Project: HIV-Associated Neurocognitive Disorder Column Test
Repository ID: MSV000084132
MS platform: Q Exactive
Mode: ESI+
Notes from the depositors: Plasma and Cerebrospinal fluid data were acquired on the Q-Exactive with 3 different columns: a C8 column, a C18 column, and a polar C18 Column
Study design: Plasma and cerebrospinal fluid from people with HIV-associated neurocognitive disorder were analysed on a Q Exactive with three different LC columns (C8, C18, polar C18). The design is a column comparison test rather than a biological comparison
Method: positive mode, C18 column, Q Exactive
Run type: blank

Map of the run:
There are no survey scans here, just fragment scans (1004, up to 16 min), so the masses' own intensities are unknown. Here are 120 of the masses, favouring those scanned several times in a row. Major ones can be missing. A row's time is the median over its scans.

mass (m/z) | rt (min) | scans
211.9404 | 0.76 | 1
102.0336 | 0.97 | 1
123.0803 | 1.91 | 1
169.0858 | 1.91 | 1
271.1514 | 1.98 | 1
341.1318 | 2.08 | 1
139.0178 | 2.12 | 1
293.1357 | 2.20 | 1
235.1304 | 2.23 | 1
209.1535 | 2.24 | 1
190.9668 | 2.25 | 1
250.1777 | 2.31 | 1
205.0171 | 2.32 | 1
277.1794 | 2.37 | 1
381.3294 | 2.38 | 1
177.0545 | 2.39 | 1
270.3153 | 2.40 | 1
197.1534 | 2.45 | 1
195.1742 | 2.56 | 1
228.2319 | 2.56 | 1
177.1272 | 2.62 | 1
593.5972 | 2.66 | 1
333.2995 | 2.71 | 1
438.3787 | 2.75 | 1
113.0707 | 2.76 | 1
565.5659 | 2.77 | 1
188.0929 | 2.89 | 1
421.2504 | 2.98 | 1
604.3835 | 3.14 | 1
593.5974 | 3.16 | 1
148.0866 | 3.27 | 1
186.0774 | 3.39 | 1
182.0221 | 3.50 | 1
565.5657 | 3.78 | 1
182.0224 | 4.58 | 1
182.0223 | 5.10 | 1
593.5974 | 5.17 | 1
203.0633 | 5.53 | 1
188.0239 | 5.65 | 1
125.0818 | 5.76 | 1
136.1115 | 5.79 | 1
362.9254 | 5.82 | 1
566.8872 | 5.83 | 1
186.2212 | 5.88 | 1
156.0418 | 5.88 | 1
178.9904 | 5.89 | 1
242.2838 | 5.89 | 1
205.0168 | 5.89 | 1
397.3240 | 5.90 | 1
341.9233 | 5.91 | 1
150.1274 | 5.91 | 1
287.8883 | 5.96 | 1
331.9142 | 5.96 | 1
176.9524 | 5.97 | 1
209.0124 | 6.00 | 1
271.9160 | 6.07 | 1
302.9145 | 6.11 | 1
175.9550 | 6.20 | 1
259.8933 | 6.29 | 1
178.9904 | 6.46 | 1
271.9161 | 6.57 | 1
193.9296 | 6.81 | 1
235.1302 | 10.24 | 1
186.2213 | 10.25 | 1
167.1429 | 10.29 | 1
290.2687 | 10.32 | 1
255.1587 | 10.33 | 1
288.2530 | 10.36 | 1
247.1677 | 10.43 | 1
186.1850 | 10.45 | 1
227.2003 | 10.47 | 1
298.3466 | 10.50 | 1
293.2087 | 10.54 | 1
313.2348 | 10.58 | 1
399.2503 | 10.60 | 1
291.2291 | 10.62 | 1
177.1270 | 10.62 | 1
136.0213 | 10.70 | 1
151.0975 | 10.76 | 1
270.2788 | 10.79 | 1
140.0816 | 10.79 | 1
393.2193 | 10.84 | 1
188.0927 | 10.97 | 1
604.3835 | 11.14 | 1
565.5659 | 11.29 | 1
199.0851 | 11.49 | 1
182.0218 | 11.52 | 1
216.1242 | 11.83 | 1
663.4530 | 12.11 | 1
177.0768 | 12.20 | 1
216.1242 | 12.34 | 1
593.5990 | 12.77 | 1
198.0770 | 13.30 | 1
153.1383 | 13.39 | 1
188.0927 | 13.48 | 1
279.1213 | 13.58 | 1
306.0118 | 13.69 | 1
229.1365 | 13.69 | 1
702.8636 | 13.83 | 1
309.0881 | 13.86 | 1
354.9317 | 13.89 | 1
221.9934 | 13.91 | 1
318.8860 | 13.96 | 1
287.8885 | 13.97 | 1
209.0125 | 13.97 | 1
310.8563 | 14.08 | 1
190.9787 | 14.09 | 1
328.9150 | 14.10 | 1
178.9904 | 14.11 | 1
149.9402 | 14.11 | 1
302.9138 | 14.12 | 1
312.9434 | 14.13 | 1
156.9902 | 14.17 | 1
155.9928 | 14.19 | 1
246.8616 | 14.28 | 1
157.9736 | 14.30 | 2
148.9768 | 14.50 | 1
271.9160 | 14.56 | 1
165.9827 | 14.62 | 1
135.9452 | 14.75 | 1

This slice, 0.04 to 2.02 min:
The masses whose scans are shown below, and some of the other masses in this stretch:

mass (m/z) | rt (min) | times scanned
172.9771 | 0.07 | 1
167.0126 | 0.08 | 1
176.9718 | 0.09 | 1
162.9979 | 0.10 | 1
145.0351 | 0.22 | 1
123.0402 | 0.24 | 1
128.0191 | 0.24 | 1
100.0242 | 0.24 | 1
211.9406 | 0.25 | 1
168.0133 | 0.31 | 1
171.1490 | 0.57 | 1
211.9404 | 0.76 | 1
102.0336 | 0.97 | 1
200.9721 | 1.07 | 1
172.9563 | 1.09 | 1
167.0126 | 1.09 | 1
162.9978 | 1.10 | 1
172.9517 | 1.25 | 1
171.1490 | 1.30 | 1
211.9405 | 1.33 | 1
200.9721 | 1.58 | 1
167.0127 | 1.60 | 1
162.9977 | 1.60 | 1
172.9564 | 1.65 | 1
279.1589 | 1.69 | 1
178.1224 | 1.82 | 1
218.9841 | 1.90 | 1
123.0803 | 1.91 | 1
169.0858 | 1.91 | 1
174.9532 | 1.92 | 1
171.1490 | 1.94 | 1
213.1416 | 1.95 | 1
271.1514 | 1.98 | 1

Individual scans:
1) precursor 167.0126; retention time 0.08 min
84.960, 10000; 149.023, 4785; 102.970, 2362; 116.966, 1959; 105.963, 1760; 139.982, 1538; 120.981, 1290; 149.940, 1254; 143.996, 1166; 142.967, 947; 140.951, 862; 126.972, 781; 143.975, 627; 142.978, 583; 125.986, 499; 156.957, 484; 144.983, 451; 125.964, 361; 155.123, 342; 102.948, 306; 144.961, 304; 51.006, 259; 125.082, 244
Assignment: Reads as inorganic or metal-containing ion.

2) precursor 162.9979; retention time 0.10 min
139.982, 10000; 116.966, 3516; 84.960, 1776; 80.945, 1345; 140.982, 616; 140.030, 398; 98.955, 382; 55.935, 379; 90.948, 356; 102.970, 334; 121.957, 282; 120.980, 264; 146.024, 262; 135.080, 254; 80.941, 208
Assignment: Reads as inorganic or metal-containing ion.

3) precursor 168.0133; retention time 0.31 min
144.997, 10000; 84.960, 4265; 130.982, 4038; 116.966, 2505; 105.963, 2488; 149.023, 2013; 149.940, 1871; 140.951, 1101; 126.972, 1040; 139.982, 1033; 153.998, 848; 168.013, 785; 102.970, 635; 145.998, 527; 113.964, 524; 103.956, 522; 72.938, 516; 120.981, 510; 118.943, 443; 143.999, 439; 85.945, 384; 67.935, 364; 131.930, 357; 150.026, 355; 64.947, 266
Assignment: Reads as inorganic or metal-containing ion.

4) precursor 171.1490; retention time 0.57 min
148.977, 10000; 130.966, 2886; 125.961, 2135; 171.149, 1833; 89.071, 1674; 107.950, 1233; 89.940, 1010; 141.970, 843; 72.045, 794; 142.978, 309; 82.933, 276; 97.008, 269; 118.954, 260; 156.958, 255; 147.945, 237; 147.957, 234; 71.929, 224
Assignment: Tentative composition C9H19N2O+. Some main peaks are unassigned, so the spectrum may be mixed.

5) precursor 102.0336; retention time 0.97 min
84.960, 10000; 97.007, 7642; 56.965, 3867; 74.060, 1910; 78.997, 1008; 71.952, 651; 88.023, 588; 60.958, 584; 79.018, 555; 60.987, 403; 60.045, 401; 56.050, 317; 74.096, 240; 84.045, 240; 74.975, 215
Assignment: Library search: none. No formula scored well.

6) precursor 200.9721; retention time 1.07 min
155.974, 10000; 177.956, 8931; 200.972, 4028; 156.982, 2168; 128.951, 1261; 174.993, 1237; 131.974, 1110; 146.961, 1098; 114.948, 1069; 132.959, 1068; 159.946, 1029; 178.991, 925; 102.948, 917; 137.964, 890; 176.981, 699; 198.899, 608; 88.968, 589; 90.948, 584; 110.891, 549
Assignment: Reads as inorganic or metal-containing ion.

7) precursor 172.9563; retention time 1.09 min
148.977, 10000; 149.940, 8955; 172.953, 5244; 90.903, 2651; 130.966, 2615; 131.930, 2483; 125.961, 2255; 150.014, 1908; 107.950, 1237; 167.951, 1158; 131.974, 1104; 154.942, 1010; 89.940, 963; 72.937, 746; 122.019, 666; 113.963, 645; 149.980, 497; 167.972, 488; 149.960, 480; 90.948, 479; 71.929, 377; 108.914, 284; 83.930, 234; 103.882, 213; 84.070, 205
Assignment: Reads as inorganic or metal-containing ion.

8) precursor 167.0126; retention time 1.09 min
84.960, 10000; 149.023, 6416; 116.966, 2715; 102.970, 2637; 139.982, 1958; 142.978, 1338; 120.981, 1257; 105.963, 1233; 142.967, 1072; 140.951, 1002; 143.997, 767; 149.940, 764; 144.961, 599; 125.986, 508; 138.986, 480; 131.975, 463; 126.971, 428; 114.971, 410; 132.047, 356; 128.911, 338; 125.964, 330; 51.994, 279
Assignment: Reads as inorganic or metal-containing ion.

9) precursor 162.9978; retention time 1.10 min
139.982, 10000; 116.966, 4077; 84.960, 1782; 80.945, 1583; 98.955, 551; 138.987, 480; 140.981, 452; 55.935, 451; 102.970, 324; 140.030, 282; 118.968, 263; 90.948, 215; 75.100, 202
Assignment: Reads as inorganic or metal-containing ion.

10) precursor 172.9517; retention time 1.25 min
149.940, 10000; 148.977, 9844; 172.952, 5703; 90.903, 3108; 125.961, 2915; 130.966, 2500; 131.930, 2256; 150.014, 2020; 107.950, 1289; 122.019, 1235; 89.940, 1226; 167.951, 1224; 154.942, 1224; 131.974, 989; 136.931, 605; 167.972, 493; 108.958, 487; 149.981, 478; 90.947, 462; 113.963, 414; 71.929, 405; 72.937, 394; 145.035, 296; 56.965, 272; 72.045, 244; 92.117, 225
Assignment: Reads as inorganic or metal-containing ion.

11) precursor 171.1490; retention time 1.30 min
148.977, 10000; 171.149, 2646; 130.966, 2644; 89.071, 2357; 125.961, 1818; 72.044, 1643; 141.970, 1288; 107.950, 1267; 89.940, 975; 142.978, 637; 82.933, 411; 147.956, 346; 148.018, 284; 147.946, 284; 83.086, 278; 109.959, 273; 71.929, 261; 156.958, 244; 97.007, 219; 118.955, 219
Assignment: Tentative composition C9H19N2O+. Some main peaks are unassigned, so the spectrum may be mixed.

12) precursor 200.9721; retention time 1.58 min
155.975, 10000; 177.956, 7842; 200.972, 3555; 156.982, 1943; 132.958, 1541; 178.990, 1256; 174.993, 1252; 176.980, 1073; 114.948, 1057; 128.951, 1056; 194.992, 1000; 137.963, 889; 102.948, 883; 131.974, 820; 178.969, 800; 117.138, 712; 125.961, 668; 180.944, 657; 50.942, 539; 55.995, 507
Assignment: Reads as inorganic or metal-containing ion.

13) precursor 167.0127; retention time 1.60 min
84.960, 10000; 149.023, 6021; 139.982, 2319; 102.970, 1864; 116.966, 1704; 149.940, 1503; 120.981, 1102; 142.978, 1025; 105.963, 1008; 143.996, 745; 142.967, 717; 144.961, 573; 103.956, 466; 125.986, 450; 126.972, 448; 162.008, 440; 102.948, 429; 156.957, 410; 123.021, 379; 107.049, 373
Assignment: Reads as inorganic or metal-containing ion.

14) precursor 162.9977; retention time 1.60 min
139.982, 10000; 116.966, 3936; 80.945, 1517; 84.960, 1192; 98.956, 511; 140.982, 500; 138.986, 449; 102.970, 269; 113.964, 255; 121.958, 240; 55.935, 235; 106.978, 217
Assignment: Reads as inorganic or metal-containing ion.

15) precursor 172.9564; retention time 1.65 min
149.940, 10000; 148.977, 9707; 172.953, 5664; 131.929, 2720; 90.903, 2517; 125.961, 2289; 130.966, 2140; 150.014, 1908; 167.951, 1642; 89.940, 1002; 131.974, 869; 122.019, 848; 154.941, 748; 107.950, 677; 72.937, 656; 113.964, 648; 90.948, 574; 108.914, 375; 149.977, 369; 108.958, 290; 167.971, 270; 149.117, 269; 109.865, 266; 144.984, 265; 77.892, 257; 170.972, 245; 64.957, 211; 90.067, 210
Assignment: Reads as inorganic or metal-containing ion.

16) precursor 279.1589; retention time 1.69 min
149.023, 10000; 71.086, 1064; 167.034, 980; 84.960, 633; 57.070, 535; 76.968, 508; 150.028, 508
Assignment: Tentatively MEHP, CCCCC(CC)COC(=O)c1ccccc1C(=O)O or a related isomer (C16H22O4, [M+H]+).
Assigned peaks:
  57.070 C4H9+
  71.086 C5H11+
  149.023 C8H5O3+ (loss of C8H18O)
  167.034 C8H7O4+ (loss of C8H16)
Possible structures for C16H22O4 [M+H]+ (probability):
  MEHP, CCCCC(CC)COC(=O)c1ccccc1C(=O)O (33%)
  Octyl hydrogen phthalate, CCCCCCCCOC(=O)c1ccccc1C(=O)O (4%)
  none of these (63%)

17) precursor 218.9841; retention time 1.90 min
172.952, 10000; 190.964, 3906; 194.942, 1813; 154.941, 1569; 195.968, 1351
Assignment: Reads as inorganic or metal-containing ion.

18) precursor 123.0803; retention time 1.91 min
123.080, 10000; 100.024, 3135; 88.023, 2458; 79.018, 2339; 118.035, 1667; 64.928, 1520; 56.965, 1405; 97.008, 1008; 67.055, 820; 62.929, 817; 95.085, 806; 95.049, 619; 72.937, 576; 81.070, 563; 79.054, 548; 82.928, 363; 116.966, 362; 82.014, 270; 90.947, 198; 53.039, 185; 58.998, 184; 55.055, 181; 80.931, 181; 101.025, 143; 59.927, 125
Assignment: C8H11O+; most likely C8H10O as [M+H]+. No structure assigned.

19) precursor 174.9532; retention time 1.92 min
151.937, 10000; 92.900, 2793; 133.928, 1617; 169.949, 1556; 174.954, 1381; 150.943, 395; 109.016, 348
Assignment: Reads as inorganic or metal-containing ion.

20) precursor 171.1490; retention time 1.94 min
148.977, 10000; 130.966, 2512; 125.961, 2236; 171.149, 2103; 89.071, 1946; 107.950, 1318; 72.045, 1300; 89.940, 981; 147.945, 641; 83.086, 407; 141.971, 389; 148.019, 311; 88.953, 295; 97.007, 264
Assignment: Tentative composition C9H19N2O+. Some main peaks are unassigned, so the spectrum may be mixed.

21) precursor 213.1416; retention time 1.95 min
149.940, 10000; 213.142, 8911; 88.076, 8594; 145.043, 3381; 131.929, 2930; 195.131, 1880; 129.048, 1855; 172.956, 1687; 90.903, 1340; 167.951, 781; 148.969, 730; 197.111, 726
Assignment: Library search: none. No formula scored well. Losses from the precursor: H2O to 195.131.

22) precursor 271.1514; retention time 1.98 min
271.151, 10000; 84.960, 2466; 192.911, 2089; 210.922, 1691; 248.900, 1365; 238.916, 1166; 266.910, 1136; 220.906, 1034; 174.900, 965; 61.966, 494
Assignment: Reads as inorganic or metal-containing ion.

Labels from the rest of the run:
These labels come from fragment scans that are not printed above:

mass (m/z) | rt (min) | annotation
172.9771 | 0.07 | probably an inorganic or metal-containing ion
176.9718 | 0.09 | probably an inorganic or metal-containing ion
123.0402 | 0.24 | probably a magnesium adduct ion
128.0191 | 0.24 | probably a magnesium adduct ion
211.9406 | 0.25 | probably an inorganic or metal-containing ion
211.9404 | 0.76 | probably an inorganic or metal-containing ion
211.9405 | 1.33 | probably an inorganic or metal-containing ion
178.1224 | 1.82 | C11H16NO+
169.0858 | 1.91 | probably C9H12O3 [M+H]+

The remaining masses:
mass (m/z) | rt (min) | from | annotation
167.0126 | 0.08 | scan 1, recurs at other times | probably an inorganic or metal-containing ion (perhaps background, or a peak's tail)
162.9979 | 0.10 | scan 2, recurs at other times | probably an inorganic or metal-containing ion (perhaps background, or a peak's tail)
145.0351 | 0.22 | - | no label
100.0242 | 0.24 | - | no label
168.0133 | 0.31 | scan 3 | probably an inorganic or metal-containing ion
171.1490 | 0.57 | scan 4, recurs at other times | tentatively C9H19N2O+ (the spectrum may be mixed) (perhaps background, or a peak's tail)
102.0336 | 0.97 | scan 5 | no label
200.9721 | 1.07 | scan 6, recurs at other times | probably an inorganic or metal-containing ion (perhaps background, or a peak's tail)
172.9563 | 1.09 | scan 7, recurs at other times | probably an inorganic or metal-containing ion (perhaps background, or a peak's tail)
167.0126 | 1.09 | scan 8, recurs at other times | probably an inorganic or metal-containing ion (perhaps background, or a peak's tail)
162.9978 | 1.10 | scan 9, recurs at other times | probably an inorganic or metal-containing ion (perhaps background, or a peak's tail)
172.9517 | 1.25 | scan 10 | probably an inorganic or metal-containing ion
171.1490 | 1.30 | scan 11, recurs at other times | tentatively C9H19N2O+ (the spectrum may be mixed) (perhaps background, or a peak's tail)
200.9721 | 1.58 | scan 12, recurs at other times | probably an inorganic or metal-containing ion (perhaps background, or a peak's tail)
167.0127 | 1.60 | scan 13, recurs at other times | probably an inorganic or metal-containing ion (perhaps background, or a peak's tail)
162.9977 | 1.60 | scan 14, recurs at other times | probably an inorganic or metal-containing ion (perhaps background, or a peak's tail)
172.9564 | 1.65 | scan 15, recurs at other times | probably an inorganic or metal-containing ion (perhaps background, or a peak's tail)
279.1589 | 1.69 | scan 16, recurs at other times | tentatively MEHP or an isomer, C16H22O4 [M+H]+, usually a lab contaminant (perhaps background, or a peak's tail)
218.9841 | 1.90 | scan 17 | probably an inorganic or metal-containing ion
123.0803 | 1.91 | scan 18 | probably C8H10O [M+H]+
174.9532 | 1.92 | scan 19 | probably an inorganic or metal-containing ion
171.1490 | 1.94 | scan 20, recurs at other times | tentatively C9H19N2O+ (the spectrum may be mixed) (perhaps background, or a peak's tail)
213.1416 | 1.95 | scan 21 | no label
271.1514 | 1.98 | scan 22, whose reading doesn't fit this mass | no label